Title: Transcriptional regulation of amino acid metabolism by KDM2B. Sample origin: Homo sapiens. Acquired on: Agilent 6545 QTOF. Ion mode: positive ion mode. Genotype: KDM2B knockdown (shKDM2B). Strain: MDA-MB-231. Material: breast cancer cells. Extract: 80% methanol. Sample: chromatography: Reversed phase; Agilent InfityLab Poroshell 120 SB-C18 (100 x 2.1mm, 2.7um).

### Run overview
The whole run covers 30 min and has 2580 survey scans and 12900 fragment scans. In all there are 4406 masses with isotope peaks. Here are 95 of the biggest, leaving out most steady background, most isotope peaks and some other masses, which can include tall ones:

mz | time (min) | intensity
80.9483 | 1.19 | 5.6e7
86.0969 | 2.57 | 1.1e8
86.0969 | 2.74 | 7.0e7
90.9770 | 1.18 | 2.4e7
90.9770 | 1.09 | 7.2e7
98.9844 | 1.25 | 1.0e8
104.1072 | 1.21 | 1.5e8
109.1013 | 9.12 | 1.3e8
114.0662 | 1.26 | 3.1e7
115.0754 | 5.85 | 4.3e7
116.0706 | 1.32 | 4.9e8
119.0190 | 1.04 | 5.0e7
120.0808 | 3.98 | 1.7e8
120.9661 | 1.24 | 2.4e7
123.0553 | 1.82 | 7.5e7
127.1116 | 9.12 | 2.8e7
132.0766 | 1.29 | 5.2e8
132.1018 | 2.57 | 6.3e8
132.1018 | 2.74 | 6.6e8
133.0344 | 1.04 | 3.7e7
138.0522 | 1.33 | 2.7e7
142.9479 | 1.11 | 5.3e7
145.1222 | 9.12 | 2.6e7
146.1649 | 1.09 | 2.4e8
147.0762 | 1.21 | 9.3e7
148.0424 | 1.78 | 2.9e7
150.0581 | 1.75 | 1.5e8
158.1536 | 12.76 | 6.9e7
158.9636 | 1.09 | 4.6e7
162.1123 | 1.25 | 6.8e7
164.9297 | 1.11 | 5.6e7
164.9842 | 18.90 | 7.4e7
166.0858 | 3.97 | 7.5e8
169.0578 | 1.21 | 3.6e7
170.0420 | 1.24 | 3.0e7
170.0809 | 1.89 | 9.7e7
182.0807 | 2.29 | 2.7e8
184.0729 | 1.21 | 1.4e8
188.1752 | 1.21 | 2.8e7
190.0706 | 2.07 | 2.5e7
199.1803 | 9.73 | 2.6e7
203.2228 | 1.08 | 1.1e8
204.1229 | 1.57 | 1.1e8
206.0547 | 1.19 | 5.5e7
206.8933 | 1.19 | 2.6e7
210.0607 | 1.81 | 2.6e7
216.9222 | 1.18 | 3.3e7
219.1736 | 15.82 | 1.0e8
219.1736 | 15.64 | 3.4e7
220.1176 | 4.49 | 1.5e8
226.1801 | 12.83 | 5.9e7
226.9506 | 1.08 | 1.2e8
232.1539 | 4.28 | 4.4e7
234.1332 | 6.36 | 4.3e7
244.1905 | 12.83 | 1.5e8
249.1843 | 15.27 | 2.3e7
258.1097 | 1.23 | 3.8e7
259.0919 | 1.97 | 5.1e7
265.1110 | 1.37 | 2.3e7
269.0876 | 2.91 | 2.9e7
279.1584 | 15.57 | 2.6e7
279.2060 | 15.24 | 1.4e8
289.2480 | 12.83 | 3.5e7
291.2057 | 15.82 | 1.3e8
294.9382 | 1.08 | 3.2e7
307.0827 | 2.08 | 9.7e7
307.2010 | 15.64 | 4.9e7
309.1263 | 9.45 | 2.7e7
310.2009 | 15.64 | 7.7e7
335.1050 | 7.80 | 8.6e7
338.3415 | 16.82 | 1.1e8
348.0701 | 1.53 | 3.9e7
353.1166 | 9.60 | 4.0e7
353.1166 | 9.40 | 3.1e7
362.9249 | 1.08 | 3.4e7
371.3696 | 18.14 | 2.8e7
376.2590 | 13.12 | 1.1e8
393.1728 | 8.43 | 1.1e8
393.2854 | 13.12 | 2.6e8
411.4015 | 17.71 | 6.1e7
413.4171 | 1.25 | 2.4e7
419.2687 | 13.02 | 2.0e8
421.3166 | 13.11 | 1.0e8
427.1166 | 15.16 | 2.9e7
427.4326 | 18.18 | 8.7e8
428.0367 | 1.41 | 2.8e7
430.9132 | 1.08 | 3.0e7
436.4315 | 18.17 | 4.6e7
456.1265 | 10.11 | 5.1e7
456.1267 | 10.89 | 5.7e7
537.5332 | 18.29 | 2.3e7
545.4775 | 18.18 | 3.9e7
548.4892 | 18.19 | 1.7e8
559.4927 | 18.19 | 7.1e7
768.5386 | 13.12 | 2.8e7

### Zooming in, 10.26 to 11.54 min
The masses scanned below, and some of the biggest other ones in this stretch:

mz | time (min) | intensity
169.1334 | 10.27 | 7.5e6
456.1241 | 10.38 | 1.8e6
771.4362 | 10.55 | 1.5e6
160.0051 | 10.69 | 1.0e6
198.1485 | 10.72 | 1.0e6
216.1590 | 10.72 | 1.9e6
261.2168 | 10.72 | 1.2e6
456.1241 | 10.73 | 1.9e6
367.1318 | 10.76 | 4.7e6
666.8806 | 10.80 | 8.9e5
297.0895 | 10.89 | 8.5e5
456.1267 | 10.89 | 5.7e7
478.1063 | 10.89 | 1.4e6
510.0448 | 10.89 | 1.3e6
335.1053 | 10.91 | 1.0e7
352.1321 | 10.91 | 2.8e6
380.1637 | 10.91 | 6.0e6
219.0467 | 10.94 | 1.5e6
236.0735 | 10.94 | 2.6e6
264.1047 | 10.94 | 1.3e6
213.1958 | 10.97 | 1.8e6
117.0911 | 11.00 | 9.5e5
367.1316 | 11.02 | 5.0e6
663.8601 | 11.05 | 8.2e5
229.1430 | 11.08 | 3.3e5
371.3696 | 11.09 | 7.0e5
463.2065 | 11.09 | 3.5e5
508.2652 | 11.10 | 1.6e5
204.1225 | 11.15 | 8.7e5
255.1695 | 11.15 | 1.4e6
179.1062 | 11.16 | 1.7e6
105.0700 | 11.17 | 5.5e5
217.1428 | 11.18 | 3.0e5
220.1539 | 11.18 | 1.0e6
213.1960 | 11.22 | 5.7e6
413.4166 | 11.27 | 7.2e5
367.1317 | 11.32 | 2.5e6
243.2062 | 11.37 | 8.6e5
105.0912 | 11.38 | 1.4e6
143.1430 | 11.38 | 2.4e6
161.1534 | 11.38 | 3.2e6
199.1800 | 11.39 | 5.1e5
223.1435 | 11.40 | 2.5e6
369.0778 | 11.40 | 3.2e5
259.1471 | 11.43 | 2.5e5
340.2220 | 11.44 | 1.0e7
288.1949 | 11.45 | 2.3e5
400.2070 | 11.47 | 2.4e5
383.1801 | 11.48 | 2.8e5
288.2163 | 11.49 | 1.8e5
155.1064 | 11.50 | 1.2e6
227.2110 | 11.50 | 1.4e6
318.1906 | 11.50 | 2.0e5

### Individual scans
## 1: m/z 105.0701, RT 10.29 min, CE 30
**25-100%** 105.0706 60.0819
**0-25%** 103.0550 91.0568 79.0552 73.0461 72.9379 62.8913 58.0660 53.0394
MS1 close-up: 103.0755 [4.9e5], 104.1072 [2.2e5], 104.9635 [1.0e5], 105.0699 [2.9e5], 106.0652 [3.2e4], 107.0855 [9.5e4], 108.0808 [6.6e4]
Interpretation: Tentative composition C8H9+.

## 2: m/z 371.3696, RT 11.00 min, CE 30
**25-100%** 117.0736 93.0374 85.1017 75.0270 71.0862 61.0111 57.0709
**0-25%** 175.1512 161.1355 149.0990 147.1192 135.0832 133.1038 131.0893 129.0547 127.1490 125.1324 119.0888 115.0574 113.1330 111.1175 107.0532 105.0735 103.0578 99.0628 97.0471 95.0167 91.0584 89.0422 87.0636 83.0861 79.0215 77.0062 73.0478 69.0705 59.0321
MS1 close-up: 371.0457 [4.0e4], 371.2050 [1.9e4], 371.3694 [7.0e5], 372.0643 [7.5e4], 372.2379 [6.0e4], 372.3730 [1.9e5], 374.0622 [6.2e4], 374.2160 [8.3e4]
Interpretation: Small ions: 113.1330 C8H17+, 111.1175 C8H15+, 85.1017 C6H13+, 83.0861 C6H11+, 71.0862 C5H11+, 69.0705 C5H9+.

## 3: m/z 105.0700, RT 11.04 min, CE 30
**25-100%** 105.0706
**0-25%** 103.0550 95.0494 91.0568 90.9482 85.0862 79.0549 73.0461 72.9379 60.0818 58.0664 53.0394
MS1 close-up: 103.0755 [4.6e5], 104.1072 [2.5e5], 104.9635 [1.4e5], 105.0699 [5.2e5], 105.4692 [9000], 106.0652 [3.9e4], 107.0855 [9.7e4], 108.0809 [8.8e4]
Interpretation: Tentative composition C8H9+.

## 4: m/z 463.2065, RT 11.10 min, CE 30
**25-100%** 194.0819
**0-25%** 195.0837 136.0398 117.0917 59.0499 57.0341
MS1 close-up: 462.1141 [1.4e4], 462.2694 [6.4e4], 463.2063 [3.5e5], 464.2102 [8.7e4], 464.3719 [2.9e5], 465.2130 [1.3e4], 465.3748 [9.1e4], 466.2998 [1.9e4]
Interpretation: Candidate ion formulas, none certain: C23H31N2O8+ 0.72. Top candidate: [M+H]+ of C23H30N2O8. Assuming C23H31N2O8+: fragment formulas: 194.0819 C10H12NO3+, 136.0398 C7H6NO2+, 117.0917 C6H13O2+, 59.0499 C3H7O+.

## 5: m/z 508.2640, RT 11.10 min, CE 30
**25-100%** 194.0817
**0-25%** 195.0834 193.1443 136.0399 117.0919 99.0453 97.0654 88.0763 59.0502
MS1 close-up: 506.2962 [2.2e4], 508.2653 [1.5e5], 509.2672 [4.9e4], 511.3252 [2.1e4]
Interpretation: Candidate ion formulas, none certain: C25H38N3O8+ 0.44. Small ions: 117.0919 C6H13O2+, 88.0763 C4H10NO+.

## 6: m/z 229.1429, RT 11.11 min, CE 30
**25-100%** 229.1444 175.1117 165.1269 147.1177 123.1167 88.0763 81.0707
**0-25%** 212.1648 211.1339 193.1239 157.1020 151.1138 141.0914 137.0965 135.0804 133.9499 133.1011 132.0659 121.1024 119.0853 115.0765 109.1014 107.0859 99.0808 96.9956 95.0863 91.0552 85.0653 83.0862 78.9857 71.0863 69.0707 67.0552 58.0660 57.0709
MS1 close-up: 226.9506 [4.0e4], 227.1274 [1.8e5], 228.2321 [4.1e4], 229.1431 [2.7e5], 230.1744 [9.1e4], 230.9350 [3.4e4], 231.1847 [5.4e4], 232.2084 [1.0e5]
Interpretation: C12H21O4+; most likely C12H20O4 as [M+H]+. No structure assigned.
Peak assignments:
57.0709 C4H9+ loss of C8H12O4
67.0552 C5H7+ loss of C7H14O4
69.0707 C5H9+ loss of C7H12O4
71.0863 C5H11+ loss of C7H10O4
81.0707 C6H9+ loss of C6H12O4
83.0862 C6H11+ loss of C6H10O4
85.0653 C5H9O+ loss of C7H12O3
91.0552 C7H7+
95.0863 C7H11+ loss of C5H10O4
99.0808 C6H11O+ loss of C6H10O3
107.0859 C8H11+ loss of C4H10O4
109.1014 C8H13+ loss of C4H8O4
115.0765 C6H11O2+ loss of C6H10O2
119.0853 C9H11+
121.1024 C9H13+ loss of C3H8O4
123.1167 C9H15+ loss of C3H6O4
133.1011 C10H13+
135.0804 C9H11O+
137.0965 C9H13O+ loss of C3H8O3
141.0914 C8H13O2+ loss of C4H8O2
147.1177 C11H15+
157.1020 C12H13+
175.1117 C12H15O+ loss of 3 H2O
193.1239 C12H17O2+ loss of 2 H2O
211.1339 C12H19O3+ loss of H2O
229.1444 C12H21O4+ (precursor)

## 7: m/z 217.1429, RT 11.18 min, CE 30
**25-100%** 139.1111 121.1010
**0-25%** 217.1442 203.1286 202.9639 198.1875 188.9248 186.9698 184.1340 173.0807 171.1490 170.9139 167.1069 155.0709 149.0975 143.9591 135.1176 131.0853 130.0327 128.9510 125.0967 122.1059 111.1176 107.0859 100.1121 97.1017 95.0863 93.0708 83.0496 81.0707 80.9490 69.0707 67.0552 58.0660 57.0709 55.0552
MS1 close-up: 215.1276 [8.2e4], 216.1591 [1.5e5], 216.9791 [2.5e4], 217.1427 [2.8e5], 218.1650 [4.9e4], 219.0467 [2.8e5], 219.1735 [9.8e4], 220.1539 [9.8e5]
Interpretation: [M+H]+ of C11H20O4; best candidate, uncertain: 10-Methoxy-10-oxodecanoic acid, COC(=O)CCCCCCCCC(=O)O.
Structure candidates for C11H20O4 [M+H]+, most likely first:
10-Methoxy-10-oxodecanoic acid, COC(=O)CCCCCCCCC(=O)O (57%)
Undecanedioic acid, O=C(O)CCCCCCCCCC(=O)O (21%)
other (22%)
Peak assignments:
55.0552 C4H7+ loss of C7H14O4
57.0709 C4H9+ loss of C7H12O4
67.0552 C5H7+ loss of C6H14O4
69.0707 C5H9+ loss of C6H12O4
81.0707 C6H9+ loss of C5H12O4
83.0496 C5H7O+ loss of C6H14O3
93.0708 C7H9+
95.0863 C7H11+ loss of C4H10O4
97.1017 C7H13+ loss of C4H8O4
107.0859 C8H11+
111.1176 C8H15+ loss of C3H6O4
121.1010 C9H13+
125.0967 C8H13O+ loss of C3H8O3
131.0853 C10H11+
135.1176 C10H15+
149.0975 C10H13O+
155.0709 C8H11O3+
167.1069 C10H15O2+
173.0807 C8H13O4+ loss of C3H8
203.1286 C10H19O4+ loss of CH2
217.1442 C11H21O4+ (precursor)

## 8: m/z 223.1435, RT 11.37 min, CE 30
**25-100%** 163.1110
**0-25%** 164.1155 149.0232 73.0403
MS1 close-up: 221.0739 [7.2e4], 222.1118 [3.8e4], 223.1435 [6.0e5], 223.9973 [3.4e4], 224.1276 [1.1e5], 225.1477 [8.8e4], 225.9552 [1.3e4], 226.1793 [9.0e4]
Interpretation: Tentative composition C12H19N2O2+. The call may need more than this one scan.

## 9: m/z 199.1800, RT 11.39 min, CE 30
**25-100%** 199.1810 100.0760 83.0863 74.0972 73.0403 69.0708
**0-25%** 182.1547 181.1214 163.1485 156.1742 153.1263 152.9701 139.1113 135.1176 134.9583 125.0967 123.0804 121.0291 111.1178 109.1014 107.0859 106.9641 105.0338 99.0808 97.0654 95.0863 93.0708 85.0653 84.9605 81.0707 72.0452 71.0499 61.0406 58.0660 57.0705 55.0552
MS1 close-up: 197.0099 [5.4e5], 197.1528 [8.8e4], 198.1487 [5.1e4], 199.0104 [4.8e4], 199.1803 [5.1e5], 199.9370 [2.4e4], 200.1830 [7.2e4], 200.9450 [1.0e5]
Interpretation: C11H23N2O+; most likely C11H22N2O as [M+H]+. No structure assigned.
Structure candidates for C11H22N2O [M+H]+, most likely first:
3-cyclohexyl-1,1-diethylurea, CCN(CC)C(=O)NC1CCCCC1 (10%)
other (90%)
Peak assignments:
55.0552 C4H7+ loss of C7H16N2O
57.0705 C4H9+ loss of C7H14N2O
58.0660 C3H8N+ loss of C8H15NO
69.0708 C5H9+ loss of C6H14N2O
71.0499 C4H7O+ loss of C7H16N2
72.0452 C3H6NO+ loss of C8H17N
73.0403 C2H5N2O+ loss of C9H18
74.0972 C4H12N+ loss of C7H11NO
81.0707 C6H9+ loss of C5H14N2O
83.0863 C6H11+ loss of C5H12N2O
85.0653 C5H9O+ loss of C6H14N2
93.0708 C7H9+
95.0863 C7H11+ loss of C4H12N2O
97.0654 C6H9O+ loss of C5H14N2
99.0808 C6H11O+ loss of C5H12N2
100.0760 C5H10NO+ loss of C6H13N
107.0859 C8H11+
109.1014 C8H13+ loss of C3H10N2O
111.1178 C8H15+ loss of C3H8N2O
125.0967 C8H13O+ loss of C3H10N2
135.1176 C10H15+
139.1113 C9H15O+ loss of C2H8N2
182.1547 C11H20NO+ loss of NH3
199.1810 C11H23N2O+ (precursor)

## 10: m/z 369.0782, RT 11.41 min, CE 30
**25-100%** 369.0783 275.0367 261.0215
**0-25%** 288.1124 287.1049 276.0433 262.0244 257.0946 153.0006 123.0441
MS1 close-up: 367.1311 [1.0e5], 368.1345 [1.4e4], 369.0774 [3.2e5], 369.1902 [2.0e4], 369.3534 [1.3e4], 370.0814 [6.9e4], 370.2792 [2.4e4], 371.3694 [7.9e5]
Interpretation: Tentative composition C20H17O5S+.

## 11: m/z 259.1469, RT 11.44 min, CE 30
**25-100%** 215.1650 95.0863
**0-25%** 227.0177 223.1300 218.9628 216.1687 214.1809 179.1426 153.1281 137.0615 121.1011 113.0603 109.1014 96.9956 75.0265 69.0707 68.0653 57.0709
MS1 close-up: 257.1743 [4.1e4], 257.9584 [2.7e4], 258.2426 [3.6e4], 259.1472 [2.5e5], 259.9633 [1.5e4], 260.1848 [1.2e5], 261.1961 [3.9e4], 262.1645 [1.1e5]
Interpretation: Small ions: 153.1281 C10H17O+, 121.1011 C9H13+, 113.0603 C6H9O2+, 109.1014 C8H13+, 95.0863 C7H11+, 69.0707 C5H9+.

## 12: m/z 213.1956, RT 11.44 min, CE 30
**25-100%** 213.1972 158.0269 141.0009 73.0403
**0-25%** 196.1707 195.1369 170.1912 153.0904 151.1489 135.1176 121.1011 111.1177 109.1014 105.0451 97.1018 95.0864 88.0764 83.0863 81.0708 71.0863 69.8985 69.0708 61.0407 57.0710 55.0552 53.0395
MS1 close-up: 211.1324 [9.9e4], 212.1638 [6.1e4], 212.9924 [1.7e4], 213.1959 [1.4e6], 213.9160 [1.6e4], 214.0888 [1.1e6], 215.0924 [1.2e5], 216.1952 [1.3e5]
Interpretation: C12H25N2O+; most likely C12H24N2O as [M+H]+. No structure assigned.
Structure candidates for C12H24N2O [M+H]+, most likely first:
CCCCCCCCC=CCNC(N)=O (in silico) (11%)
5-nonyl-4,5-dihydro-1,3-oxazol-2-amine, CCCCCCCCCC1CN=C(N)O1 (3%)
other (86%)
Peak assignments:
53.0395 C4H5+ loss of C8H20N2O
57.0710 C4H9+ loss of C8H16N2O
69.0708 C5H9+ loss of C7H16N2O
71.0863 C5H11+ loss of C7H14N2O
73.0403 C2H5N2O+ loss of C10H20
81.0708 C6H9+ loss of C6H16N2O
83.0863 C6H11+ loss of C6H14N2O
88.0764 C4H10NO+ loss of C8H15N
95.0864 C7H11+ loss of C5H14N2O
97.1018 C7H13+ loss of C5H12N2O
109.1014 C8H13+ loss of C4H12N2O
121.1011 C9H13+
151.1489 C11H19+ loss of CH6N2O
170.1912 C11H24N+ loss of HNCO
213.1972 C12H25N2O+ (precursor)

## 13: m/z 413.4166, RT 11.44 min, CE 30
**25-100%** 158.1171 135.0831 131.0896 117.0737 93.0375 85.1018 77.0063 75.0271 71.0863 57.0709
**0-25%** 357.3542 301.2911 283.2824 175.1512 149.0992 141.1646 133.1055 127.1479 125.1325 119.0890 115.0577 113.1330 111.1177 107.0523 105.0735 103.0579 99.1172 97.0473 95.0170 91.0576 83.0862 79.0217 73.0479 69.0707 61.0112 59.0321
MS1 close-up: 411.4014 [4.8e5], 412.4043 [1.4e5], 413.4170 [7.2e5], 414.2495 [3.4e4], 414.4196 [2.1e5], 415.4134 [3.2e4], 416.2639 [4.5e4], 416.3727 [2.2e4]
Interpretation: Small ions: 141.1646 C10H21+, 125.1325 C9H17+, 113.1330 C8H17+, 111.1177 C8H15+, 99.1172 C7H15+, 85.1018 C6H13+, 83.0862 C6H11+, 71.0863 C5H11+, 69.0707 C5H9+.

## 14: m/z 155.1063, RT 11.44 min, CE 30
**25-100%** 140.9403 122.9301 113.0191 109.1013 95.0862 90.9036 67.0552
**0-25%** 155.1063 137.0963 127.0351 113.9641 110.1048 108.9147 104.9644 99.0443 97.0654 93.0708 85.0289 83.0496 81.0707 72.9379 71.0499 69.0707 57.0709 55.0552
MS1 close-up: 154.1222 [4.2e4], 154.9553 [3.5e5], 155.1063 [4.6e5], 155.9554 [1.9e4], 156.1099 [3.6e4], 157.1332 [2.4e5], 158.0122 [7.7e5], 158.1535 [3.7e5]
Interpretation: C9H15O2+; most likely C9H14O2 as [M+H]+. No structure assigned. Much of the strong signal is not assigned to this ion.

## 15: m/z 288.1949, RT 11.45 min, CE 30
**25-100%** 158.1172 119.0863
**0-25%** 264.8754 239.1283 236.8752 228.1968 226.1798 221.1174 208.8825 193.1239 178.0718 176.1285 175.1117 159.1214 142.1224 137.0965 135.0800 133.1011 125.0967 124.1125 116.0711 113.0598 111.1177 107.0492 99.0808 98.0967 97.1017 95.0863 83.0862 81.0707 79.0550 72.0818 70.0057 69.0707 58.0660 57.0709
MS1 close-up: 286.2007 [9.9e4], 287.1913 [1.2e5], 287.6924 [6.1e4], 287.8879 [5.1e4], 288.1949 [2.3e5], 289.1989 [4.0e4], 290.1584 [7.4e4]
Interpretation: Tentative composition C18H26NO2+.
Peak assignments:
57.0709 C4H9+
58.0660 C3H8N+
69.0707 C5H9+
72.0818 C4H10N+
81.0707 C6H9+
83.0862 C6H11+
97.1017 C7H13+ loss of C11H13NO2
98.0967 C6H12N+ loss of C12H14O2
107.0492 C7H7O+ loss of C11H19NO
111.1177 C8H15+ loss of C10H11NO2
113.0598 C6H9O2+ loss of C12H17N
116.0711 C5H10NO2+ loss of C13H16
119.0863 C9H11+ loss of C9H15NO2
124.1125 C8H14N+ loss of C10H12O2
125.0967 C8H13O+ loss of C10H13NO
135.0800 C9H11O+ loss of C9H15NO
137.0965 C9H13O+ loss of C9H13NO
142.1224 C8H16NO+ loss of C10H10O
158.1172 C8H16NO2+ loss of C10H10
193.1239 C12H17O2+ loss of C6H9N

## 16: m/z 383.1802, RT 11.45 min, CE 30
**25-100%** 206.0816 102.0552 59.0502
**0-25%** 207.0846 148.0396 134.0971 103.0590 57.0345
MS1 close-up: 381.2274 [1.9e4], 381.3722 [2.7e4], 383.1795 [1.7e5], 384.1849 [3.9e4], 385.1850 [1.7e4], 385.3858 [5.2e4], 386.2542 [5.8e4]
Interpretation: Candidate ion formulas, none certain: C18H27N2O7+ 0.78. Assuming C18H27N2O7+: assigned product ions: 206.0816 C11H12NO3+, 148.0396 C8H6NO2+, 134.0971 C9H12N+, 102.0552 C4H8NO2+, 59.0502 C3H7O+, 57.0345 C3H5O+.

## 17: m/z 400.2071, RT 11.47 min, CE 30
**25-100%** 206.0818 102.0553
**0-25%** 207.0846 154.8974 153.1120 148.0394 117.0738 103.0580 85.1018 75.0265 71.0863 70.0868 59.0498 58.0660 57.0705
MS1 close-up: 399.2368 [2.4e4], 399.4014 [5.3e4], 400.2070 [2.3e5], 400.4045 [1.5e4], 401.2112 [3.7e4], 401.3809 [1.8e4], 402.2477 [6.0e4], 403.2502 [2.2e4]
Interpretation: Candidate ion formulas, none certain: C18H30N3O7+ 0.71. Top candidate: [M+H]+ of C18H29N3O7. Assuming C18H30N3O7+: assigned product ions: 206.0818 C11H12NO3+, 148.0394 C8H6NO2+, 102.0553 C4H8NO2+, 85.1018 C6H13+, 71.0863 C5H11+, 59.0498 C3H7O+, 58.0660 C3H8N+, 57.0705 C4H9+.

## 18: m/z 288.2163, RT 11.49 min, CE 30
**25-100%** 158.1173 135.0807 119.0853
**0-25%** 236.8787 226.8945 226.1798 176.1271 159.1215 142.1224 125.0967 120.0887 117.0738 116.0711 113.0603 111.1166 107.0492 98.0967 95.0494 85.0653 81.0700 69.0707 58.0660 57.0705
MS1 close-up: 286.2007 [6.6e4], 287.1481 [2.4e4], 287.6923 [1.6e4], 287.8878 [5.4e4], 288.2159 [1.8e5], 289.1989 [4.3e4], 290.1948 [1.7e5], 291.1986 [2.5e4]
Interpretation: Tentative composition C15H30NO4+.
Peak assignments:
57.0705 C4H9+
58.0660 C3H8N+
69.0707 C5H9+
81.0700 C6H9+
85.0653 C5H9O+
95.0494 C6H7O+
98.0967 C6H12N+ loss of C9H18O4
107.0492 C7H7O+
111.1166 C8H15+ loss of C7H15NO4
113.0603 C6H9O2+ loss of C9H21NO2
116.0711 C5H10NO2+ loss of C10H20O2
119.0853 C9H11+
125.0967 C8H13O+ loss of C7H17NO3
135.0807 C9H11O+
142.1224 C8H16NO+ loss of C7H14O3
158.1173 C8H16NO2+ loss of C7H14O2

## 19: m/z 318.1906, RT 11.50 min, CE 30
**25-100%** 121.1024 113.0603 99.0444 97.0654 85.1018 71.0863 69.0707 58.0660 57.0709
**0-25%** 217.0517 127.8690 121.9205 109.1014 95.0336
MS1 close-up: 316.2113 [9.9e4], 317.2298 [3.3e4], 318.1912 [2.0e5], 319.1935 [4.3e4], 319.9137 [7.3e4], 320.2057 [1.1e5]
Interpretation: Tentative composition C15H28NO6+.
Peak assignments:
57.0709 C4H9+
69.0707 C5H9+
71.0863 C5H11+
85.1018 C6H13+
95.0336 C2H7O4+
97.0654 C6H9O+
99.0444 C5H7O2+
109.1014 C8H13+
113.0603 C6H9O2+
121.1024 C9H13+ loss of C6H15NO6

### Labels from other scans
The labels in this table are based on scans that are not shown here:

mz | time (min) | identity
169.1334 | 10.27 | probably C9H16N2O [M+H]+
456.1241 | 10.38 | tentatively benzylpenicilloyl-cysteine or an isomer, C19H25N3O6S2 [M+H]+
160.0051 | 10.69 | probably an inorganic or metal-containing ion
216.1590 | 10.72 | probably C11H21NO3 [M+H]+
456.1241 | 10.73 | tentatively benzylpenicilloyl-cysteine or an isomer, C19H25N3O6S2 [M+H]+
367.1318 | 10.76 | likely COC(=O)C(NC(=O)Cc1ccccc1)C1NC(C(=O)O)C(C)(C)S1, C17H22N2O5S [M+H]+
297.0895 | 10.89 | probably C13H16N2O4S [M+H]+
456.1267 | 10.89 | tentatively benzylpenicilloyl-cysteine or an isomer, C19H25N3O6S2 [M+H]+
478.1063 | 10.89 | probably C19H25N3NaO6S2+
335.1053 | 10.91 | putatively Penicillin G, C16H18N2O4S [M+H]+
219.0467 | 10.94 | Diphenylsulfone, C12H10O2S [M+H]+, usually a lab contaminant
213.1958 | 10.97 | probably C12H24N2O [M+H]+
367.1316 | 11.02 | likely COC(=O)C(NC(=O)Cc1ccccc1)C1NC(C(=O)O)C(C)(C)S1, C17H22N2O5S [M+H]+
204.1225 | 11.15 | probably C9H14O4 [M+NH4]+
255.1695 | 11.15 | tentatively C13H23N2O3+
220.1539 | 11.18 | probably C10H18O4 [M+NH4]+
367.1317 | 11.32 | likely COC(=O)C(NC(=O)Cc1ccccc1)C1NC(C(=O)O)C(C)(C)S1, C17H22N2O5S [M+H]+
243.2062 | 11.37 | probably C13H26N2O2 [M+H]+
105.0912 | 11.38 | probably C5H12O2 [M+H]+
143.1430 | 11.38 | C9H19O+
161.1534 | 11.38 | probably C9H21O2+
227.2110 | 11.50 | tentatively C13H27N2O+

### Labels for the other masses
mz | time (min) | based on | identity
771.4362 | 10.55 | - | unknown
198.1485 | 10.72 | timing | probably [M+H-H2O]+ of the molecule that gives 216.1590 (C11H21NO3)
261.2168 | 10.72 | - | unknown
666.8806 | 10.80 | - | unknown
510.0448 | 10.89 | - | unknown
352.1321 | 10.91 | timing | probably [M+NH4]+ of the molecule that gives 335.1053 (putatively Penicillin G)
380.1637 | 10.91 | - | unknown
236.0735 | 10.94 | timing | probably [M+NH4]+ of the molecule that gives 219.0467 (Diphenylsulfone), usually a lab contaminant
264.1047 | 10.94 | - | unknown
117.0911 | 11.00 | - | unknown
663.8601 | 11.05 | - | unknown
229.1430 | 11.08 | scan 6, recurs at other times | probably C12H20O4 [M+H]+ (perhaps background, or a peak's tail)
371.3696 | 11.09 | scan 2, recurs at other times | unknown (perhaps background, or a peak's tail)
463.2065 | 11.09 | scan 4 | unknown
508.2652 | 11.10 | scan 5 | unknown
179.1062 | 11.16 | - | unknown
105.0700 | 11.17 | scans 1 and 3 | tentatively C8H9+
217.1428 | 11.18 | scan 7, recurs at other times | tentatively 10-Methoxy-10-oxodecanoic acid, C11H20O4 [M+H]+, usually a lab contaminant (perhaps background, or a peak's tail)
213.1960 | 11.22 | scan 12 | probably C12H24N2O [M+H]+
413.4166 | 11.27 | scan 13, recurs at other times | unknown (perhaps background, or a peak's tail)
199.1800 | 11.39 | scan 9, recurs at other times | probably C11H22N2O [M+H]+ (perhaps background, or a peak's tail)
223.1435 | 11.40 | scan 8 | tentatively C12H19N2O2+
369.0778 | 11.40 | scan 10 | tentatively C20H17O5S+
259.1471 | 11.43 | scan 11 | unknown
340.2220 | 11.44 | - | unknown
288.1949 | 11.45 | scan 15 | tentatively C18H26NO2+
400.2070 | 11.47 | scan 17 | unknown
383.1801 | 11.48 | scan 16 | unknown
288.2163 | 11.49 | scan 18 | tentatively C15H30NO4+
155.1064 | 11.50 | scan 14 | probably C9H14O2 [M+H]+ (the spectrum may be mixed)
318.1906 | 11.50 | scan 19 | tentatively C15H28NO6+

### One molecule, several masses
- At 10.72 min, 2 masses probably come from one molecule, C11H21NO3: 216.1590 [M+H]+ and 198.1485 [M+H-H2O]+.
- At 10.91 min, 2 masses probably come from one molecule, putatively Penicillin G (C16H18N2O4S): 335.1053 [M+H]+ and 352.1321 [M+NH4]+.
- At 10.94 min, 2 masses probably come from one molecule, Diphenylsulfone (C12H10O2S), usually a lab contaminant: 219.0467 [M+H]+ and 236.0735 [M+NH4]+.